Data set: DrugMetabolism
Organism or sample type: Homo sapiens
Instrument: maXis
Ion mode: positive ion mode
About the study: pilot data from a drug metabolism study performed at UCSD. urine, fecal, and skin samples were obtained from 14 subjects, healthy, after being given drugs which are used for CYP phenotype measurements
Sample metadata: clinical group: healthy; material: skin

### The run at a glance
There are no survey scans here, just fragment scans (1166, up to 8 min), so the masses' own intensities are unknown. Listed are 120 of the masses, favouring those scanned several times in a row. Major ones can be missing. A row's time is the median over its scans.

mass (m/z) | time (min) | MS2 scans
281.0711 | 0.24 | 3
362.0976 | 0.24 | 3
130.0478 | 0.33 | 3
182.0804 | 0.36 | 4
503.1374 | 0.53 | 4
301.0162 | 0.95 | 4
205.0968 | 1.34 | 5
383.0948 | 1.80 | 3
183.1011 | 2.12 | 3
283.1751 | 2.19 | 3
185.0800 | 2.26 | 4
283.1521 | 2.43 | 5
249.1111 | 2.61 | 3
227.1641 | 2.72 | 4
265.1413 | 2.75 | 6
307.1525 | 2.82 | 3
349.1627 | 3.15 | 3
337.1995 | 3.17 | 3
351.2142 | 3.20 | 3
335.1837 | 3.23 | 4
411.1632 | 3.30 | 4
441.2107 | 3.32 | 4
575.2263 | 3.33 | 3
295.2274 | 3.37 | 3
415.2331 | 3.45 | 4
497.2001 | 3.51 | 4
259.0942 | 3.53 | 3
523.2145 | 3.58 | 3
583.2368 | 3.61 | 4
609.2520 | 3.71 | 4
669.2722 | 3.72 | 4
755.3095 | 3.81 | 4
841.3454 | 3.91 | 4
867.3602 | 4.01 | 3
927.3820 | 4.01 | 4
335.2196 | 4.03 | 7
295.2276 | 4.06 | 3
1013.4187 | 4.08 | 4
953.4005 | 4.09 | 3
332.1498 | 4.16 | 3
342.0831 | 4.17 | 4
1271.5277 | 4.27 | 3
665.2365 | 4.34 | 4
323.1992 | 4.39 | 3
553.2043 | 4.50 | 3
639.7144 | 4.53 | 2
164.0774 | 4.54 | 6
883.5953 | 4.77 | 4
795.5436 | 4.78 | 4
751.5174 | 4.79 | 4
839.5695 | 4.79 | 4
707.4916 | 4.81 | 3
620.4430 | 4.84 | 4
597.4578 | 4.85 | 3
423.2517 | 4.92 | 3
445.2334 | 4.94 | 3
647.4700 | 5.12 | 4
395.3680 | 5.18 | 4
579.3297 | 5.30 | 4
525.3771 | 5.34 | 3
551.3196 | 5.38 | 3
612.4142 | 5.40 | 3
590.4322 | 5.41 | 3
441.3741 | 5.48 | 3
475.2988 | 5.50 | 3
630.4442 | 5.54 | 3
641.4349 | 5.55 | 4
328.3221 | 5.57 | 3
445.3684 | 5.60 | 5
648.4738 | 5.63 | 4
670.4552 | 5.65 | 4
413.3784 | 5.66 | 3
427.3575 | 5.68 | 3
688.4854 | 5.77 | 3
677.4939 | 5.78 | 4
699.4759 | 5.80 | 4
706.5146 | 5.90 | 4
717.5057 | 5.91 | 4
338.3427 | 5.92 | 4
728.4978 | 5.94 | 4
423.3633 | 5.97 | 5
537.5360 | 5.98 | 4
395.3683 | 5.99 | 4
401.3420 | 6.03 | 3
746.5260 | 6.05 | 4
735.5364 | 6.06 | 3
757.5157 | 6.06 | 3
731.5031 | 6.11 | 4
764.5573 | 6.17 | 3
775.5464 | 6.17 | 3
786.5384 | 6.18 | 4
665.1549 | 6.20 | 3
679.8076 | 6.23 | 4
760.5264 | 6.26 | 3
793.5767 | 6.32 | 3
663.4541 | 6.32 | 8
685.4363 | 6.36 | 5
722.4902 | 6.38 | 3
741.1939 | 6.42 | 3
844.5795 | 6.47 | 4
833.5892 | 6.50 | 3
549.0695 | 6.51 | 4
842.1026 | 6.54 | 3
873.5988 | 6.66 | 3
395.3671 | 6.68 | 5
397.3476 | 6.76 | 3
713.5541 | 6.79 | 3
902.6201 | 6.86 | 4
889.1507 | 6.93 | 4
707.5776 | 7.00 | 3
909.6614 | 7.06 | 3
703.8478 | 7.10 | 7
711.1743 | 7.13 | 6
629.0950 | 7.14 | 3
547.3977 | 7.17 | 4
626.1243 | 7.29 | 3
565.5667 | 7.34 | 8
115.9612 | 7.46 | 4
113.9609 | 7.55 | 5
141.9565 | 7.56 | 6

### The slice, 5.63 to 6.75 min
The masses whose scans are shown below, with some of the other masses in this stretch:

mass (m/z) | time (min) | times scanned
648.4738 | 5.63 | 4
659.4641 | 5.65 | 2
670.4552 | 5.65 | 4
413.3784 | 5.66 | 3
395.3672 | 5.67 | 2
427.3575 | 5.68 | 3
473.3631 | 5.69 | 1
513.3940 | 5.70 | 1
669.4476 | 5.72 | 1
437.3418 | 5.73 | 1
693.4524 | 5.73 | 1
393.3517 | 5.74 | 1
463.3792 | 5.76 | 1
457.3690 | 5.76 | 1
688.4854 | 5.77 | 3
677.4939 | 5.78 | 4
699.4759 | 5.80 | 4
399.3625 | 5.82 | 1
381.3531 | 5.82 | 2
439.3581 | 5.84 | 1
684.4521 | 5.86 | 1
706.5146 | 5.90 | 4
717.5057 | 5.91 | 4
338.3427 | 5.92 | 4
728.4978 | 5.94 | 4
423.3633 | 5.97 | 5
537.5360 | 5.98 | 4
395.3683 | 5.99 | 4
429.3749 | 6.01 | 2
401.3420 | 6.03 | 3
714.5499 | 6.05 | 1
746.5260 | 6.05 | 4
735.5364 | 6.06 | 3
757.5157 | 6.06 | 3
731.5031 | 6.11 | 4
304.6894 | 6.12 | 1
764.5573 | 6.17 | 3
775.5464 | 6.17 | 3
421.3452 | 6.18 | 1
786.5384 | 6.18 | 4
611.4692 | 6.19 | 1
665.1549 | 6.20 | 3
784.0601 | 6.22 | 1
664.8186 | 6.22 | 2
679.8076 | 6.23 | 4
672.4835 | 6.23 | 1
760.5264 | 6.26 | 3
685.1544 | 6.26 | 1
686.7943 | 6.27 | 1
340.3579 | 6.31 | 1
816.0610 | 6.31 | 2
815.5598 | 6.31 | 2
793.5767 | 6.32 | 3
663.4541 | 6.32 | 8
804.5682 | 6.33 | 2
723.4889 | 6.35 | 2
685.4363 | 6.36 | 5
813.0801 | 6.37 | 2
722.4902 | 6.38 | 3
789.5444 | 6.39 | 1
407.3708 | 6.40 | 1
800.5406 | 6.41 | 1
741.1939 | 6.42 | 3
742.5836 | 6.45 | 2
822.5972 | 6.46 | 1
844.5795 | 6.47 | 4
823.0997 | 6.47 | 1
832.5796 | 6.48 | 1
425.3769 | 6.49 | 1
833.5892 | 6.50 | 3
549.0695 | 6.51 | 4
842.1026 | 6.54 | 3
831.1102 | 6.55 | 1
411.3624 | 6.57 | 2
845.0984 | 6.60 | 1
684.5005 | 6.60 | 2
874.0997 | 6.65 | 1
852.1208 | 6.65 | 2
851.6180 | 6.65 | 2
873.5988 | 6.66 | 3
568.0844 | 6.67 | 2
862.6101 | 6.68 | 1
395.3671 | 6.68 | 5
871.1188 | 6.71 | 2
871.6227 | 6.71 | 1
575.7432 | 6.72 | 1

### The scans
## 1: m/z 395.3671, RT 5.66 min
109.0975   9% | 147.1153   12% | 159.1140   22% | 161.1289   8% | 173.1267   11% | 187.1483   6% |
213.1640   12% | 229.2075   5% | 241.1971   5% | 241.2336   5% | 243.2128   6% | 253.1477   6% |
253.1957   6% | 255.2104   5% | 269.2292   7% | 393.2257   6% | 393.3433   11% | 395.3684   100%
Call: Fragment formulas: 253.1957 C19H25+, 213.1640 C16H21+, 187.1483 C14H19+, 147.1153 C11H15+. Best ion formula, uncertain: C29H47+.

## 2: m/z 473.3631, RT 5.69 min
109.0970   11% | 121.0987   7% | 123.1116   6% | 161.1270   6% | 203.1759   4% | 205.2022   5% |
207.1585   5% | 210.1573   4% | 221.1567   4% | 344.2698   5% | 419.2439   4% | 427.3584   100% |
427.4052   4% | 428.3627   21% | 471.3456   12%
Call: Neutral losses: CH2O2 to 427.3584. Assigned product ions: 427.3584 C29H47O2+, 207.1585 C10H23O4+. C30H49O4+; most likely C30H48O4 as [M+H]+. No structure assigned. Estimated probability 0.81.

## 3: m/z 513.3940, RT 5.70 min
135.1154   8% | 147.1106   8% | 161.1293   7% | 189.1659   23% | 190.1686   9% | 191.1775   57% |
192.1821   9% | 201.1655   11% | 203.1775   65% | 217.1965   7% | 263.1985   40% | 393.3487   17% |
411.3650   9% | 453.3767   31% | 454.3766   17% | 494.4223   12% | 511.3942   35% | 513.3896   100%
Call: The ion is C33H53O4+. A better scan would help confirm this. Estimated probability 0.91.

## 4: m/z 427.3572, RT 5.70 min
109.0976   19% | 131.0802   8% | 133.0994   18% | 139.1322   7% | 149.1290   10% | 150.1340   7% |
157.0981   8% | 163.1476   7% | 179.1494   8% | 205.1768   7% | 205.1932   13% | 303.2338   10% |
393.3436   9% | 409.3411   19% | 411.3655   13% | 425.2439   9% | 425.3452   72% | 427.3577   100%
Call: Peaks explained: 409.3411 C29H45O+, 133.0994 C10H13+. Best ion formula, uncertain: C29H47O2+.

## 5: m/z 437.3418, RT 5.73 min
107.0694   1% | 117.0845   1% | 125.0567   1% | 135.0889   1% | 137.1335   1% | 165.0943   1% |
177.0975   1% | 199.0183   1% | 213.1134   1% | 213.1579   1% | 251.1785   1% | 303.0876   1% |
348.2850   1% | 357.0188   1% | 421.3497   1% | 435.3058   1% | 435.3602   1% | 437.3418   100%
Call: Best ion formula, uncertain: C30H45O2+. A better scan would help confirm this.

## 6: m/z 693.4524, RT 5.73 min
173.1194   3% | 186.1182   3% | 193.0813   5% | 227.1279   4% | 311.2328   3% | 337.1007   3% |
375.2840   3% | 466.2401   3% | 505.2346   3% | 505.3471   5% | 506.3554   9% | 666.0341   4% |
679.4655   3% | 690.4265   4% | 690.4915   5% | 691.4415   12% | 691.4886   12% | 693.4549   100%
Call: The ion is C37H66NaO10+. This ion alone may not settle the call.

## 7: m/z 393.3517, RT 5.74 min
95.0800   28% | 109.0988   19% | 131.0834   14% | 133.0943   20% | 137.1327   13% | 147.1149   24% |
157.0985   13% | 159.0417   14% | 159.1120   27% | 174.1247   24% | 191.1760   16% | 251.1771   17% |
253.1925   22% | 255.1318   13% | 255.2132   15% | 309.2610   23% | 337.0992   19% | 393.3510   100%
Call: The ion is C29H45+. A better scan would help confirm this. Some main peaks are unassigned, so the spectrum may be mixed.

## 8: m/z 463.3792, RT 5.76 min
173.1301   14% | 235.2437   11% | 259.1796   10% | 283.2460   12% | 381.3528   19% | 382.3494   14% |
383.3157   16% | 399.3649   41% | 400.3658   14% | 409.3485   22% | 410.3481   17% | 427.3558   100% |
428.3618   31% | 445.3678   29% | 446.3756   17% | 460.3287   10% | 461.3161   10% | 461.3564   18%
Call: Neutral losses: H2O to 445.3678, 2 H2O to 427.3558, 3 H2O to 409.3485, CH2O2 + H2O to 399.3649. Assigned ions: 445.3678 C29H49O3+, 427.3558 C29H47O2+, 409.3485 C29H45O+, 381.3528 C28H45+. Best ion formula, uncertain: C29H51O4+. Estimated probability 0.82. Class: Steroids and steroid derivatives.

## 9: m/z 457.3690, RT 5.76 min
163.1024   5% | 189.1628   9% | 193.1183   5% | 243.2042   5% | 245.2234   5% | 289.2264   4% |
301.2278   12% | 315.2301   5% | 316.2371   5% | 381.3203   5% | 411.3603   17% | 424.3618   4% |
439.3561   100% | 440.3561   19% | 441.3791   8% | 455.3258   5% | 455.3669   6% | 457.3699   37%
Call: Neutral losses: H2O to 439.3561, CH2O2 to 411.3603. C30H49O3+; most likely C30H48O3 as [M+H]+. No structure assigned. Estimated probability 0.79.

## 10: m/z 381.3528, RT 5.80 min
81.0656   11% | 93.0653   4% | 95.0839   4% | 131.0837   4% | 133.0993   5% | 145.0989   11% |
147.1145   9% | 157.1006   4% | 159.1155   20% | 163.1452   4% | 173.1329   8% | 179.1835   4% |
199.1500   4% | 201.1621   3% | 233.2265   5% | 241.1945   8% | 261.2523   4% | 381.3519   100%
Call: Assigned ions: 159.1155 C12H15+, 145.0989 C11H13+. Best ion formula, uncertain: C28H45+. Estimated probability 0.67.

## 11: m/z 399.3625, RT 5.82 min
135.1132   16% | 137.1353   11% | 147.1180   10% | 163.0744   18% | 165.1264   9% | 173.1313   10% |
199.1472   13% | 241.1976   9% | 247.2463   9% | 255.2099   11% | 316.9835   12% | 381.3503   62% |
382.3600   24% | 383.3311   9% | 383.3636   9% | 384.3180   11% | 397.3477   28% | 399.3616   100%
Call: Neutral losses: H2O to 381.3503. Best ion formula, uncertain: C28H47O+.

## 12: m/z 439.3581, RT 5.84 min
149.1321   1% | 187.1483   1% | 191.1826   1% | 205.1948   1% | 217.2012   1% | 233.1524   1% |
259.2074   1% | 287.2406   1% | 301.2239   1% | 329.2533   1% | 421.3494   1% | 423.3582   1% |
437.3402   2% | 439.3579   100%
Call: Fragment formulas: 233.1524 C15H21O2+, 187.1483 C14H19+. Best ion formula, uncertain: C30H47O2+.

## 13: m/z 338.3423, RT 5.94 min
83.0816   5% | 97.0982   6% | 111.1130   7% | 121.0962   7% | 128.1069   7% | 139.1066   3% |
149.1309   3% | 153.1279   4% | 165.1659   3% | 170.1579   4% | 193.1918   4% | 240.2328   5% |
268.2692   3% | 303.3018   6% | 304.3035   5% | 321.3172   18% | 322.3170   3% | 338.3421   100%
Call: Neutral losses: H2O + NH3 to 303.3018. Assigned product ions: 321.3172 C22H41O+, 303.3018 C22H39+, 128.1069 C7H14NO+. Likely the lipid FA 22:1 amide (C22H43NO, [M+H]+).

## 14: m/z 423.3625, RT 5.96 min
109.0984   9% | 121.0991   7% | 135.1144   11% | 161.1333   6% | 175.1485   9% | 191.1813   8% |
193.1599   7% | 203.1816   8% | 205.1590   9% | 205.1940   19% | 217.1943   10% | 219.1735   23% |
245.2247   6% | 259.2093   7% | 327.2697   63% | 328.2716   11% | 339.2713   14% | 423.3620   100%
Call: C30H47O+; most likely C30H46O as [M+H]+. No structure assigned. Estimated probability 0.84.

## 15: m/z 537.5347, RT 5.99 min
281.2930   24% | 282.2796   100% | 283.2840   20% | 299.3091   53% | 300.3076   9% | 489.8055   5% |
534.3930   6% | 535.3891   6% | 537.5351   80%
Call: [M+H]+ of C34H68N2O2; a weak lead is N-[2-(hexadecanoylamino)ethyl]hexadecanamide, CCCCCCCCCCCCCCCC(=O)NCCNC(=O)CCCCCCCCCCCCCCC or something close to it. Estimated probability 0.62. Class: Fatty Acyls. A better scan would help confirm this.

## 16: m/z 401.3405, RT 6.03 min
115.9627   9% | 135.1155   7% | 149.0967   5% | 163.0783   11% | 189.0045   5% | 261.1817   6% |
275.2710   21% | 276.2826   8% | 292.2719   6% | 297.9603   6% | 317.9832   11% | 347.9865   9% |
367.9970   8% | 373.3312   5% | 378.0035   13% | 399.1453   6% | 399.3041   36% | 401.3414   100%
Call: The ion is C27H45O2+. A better scan would help confirm this.

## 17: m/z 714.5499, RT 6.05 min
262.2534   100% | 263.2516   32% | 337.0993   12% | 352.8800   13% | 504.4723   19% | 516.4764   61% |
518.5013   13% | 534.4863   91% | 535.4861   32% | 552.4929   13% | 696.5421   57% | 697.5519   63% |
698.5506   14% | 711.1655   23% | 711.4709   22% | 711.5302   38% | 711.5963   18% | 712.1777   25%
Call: Neutral losses: H2O to 696.5421, C6H10O5 to 552.4929, C6H12O6 to 534.4863. Likely the lipid HexCer 34:2;O3 (C40H75NO9, [M+H]+). Estimated probability 0.75.

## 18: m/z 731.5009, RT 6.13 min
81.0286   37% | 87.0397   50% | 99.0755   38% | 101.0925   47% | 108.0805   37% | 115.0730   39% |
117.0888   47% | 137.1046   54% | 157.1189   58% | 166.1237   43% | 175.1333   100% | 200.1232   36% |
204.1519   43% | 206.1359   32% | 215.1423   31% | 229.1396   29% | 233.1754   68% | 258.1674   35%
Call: Best ion formula, uncertain: C41H73NaO7P+. This ion alone may not settle the call. Some main peaks are unassigned, so the spectrum may be mixed.

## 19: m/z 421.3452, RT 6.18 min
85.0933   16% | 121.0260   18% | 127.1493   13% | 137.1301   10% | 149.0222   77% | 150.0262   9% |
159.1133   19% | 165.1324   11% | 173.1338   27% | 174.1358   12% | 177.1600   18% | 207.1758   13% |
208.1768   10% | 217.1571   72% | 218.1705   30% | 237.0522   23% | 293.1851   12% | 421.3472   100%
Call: Best ion formula, uncertain: C30H45O+. A better scan would help confirm this. Some main peaks are unassigned, so the spectrum may be mixed.

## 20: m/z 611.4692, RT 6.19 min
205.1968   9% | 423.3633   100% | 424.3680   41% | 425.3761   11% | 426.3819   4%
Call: C39H63O5+; most likely C39H62O5 as [M+H]+. No structure assigned. Estimated probability 0.71. Class: Prenol lipids.

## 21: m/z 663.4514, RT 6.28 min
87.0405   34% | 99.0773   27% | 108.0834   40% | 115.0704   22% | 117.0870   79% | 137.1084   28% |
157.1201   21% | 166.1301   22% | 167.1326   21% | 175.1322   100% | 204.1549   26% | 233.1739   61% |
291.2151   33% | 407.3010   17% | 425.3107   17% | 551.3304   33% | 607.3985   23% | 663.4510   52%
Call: The ion is C42H64O4P+. A better scan would help confirm this. Some main peaks are unassigned, so the spectrum may be mixed.

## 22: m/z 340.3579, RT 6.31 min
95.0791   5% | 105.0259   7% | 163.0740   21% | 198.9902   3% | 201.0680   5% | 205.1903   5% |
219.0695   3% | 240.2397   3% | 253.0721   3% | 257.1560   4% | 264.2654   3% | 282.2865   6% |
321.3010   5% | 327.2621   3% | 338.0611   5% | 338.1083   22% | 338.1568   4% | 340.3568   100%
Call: Best ion formula, uncertain: C22H46NO+. A better scan would help confirm this.

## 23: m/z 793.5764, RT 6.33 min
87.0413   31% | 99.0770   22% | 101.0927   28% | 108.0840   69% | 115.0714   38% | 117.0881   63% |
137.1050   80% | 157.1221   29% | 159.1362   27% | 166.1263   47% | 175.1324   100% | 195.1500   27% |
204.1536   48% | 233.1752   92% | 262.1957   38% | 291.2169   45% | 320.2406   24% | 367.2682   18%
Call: Best ion formula, uncertain: C44H83NaO8P+. This ion alone may not settle the call.

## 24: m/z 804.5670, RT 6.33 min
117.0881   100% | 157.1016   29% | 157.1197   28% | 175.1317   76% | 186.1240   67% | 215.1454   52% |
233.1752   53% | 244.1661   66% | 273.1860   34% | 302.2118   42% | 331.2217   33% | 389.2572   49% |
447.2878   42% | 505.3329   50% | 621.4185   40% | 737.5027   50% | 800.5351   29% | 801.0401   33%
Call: Best ion formula, uncertain: C45H79N3O7P+. This ion alone may not settle the call. Estimated probability 0.51.

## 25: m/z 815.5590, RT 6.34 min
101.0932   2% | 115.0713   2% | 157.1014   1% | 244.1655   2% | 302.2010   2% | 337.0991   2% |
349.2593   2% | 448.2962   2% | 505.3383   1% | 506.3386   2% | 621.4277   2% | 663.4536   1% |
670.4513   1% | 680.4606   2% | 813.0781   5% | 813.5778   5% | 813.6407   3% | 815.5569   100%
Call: Best ion formula, uncertain: C46H81NaO8P+. This ion alone may not settle the call.

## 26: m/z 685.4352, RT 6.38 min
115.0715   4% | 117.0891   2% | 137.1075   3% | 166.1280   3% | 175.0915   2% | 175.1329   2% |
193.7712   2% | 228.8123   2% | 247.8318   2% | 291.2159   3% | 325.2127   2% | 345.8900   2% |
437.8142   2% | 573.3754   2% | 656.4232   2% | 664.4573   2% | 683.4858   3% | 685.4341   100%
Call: The ion is C42H63NaO4P+. This ion alone may not settle the call.

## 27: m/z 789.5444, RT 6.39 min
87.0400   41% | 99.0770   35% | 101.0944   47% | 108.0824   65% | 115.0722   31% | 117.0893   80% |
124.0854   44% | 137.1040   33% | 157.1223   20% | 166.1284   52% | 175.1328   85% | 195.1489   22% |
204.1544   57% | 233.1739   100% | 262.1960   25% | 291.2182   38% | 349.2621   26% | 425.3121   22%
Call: Best ion formula, uncertain: C46H78O8P+. This ion alone may not settle the call. Estimated probability 0.63.

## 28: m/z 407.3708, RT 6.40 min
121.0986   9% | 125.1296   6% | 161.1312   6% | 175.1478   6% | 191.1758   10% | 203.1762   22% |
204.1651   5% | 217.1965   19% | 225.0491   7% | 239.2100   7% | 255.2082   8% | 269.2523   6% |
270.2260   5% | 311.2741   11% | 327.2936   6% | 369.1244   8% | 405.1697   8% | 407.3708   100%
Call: Formula: undetermined. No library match.

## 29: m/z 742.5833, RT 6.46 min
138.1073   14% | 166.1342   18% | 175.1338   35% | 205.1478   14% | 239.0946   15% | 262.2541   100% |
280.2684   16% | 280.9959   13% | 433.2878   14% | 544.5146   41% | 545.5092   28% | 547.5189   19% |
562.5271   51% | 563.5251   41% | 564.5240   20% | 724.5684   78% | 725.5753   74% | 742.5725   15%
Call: Neutral losses: H2O to 724.5684. Likely the lipid HexCer 36:2;O3 (C42H79NO9, [M+H]+). Estimated probability 0.75.

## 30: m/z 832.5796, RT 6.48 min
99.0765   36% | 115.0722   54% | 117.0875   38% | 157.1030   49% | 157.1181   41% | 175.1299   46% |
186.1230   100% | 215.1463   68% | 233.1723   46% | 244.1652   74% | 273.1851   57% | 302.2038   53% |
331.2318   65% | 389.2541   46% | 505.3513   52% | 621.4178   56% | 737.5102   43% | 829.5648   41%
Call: Tentatively the lipid PC 40:7 (C48H82NO8P, [M+H]+). A better scan would help confirm this. Estimated probability 0.69.

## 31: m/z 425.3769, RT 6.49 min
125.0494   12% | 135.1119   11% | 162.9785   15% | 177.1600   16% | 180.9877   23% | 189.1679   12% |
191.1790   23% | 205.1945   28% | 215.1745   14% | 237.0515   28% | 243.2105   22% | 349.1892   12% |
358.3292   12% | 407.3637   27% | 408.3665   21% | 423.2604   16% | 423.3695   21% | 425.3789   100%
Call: Neutral losses: H2O to 407.3637. Assigned product ions: 407.3637 C30H47+, 205.1945 C15H25+. Best ion formula, uncertain: C30H49O+. Some main peaks are unassigned, so the spectrum may be mixed.

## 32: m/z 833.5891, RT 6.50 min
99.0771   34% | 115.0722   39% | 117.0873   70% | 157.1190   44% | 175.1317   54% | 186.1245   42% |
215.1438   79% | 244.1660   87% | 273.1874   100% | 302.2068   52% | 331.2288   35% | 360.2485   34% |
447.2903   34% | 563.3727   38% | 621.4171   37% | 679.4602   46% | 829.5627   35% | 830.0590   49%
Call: Best ion formula, uncertain: C48H83NO8P+. The selected precursor is its M+1 isotope peak. Estimated probability 0.58.

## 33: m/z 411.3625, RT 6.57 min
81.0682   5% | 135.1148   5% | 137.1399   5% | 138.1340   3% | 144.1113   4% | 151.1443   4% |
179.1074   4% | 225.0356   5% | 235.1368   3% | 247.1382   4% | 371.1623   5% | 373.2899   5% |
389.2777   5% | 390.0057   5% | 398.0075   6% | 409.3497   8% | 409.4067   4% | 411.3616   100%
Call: Best ion formula, uncertain: C29H47O+. A better scan would help confirm this.

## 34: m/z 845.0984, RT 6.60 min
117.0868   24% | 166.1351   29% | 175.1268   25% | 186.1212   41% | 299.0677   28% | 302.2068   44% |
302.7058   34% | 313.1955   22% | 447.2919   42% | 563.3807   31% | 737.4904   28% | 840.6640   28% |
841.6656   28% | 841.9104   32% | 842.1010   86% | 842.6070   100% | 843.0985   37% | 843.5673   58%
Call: Formula: undetermined. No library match.

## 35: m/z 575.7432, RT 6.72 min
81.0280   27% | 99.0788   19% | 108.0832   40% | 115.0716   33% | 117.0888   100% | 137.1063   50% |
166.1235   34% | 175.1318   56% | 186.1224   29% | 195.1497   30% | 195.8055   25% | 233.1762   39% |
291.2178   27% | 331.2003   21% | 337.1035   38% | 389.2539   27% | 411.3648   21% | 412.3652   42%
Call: Small ions: 166.1235 C10H16NO+. Formula: undetermined. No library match.

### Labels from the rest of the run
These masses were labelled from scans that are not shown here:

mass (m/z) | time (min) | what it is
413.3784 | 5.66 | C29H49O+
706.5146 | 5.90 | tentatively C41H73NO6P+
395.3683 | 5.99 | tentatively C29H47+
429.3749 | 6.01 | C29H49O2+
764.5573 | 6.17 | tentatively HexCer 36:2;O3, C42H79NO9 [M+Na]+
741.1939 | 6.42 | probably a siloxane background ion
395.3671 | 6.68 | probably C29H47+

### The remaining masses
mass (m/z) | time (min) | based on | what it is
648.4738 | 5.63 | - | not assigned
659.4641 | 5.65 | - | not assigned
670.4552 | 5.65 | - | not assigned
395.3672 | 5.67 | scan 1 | tentatively C29H47+
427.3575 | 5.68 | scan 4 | tentatively C29H47O2+
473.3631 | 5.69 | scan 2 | probably C30H48O4 [M+H]+
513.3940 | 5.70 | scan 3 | probably C33H53O4+
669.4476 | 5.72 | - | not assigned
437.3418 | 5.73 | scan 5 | tentatively C30H45O2+
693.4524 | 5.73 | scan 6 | probably C37H66NaO10+
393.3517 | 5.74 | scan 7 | probably C29H45+ (the spectrum may be mixed)
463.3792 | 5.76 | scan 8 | tentatively C29H51O4+
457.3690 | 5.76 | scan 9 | probably C30H48O3 [M+H]+
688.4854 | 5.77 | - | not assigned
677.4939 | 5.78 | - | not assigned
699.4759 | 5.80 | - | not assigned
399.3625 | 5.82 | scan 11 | tentatively C28H47O+
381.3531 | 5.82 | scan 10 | tentatively C28H45+
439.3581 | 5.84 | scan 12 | tentatively C30H47O2+
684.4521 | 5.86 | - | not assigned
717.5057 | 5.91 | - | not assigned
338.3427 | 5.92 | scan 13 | likely FA 22:1 amide, C22H43NO [M+H]+, usually a lab contaminant
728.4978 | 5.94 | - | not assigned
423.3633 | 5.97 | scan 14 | probably C30H46O [M+H]+
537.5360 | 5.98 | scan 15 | tentatively N-[2-(hexadecanoylamino)ethyl]hexadecanamide or an isomer, C34H68N2O2 [M+H]+, usually a lab contaminant
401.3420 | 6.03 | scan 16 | probably C27H45O2+
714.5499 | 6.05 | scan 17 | likely HexCer 34:2;O3, C40H75NO9 [M+H]+
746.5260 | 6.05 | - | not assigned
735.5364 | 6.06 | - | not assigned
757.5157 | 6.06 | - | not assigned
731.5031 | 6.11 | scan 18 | tentatively C41H73NaO7P+ (the spectrum may be mixed)
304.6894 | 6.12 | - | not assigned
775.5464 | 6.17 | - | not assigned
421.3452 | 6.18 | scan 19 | tentatively C30H45O+ (the spectrum may be mixed)
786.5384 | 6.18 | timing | probably [M+2Na-H]+ of the molecule that gives 764.5573 (tentatively HexCer 36:2;O3)
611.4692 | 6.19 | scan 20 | probably C39H62O5 [M+H]+
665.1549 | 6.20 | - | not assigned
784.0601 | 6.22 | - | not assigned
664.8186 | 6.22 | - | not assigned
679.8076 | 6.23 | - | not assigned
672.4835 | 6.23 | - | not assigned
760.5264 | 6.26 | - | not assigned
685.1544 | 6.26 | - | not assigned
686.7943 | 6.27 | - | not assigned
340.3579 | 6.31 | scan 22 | tentatively C22H46NO+
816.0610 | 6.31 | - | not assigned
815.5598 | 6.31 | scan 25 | tentatively C46H81NaO8P+
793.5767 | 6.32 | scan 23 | tentatively C44H83NaO8P+
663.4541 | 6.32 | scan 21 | probably C42H64O4P+ (the spectrum may be mixed)
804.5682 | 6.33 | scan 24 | tentatively C45H79N3O7P+
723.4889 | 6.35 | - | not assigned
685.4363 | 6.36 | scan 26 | probably C42H63NaO4P+
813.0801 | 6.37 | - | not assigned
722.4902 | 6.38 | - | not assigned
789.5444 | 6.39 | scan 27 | tentatively C46H78O8P+
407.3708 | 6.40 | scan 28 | not assigned
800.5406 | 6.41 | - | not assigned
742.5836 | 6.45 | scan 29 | likely HexCer 36:2;O3, C42H79NO9 [M+H]+
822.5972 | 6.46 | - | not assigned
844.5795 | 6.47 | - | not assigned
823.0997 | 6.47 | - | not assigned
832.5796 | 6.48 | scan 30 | tentatively PC 40:7, C48H82NO8P [M+H]+
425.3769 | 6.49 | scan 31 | tentatively C30H49O+ (the spectrum may be mixed)
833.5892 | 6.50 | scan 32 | perhaps an isotope peak of C48H83NO8P+
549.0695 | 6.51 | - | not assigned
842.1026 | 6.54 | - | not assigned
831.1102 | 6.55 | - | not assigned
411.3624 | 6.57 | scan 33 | tentatively C29H47O+
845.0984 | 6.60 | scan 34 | not assigned
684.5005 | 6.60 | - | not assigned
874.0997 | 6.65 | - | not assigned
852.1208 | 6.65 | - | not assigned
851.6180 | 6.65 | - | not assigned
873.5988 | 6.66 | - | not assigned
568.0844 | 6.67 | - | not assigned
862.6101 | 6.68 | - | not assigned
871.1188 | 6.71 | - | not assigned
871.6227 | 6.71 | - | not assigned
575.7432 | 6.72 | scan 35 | not assigned

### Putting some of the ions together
- At 6.17 min, 2 masses probably come from one molecule, tentatively HexCer 36:2;O3 (C42H79NO9): 764.5573 [M+Na]+ and 786.5384 [M+2Na-H]+.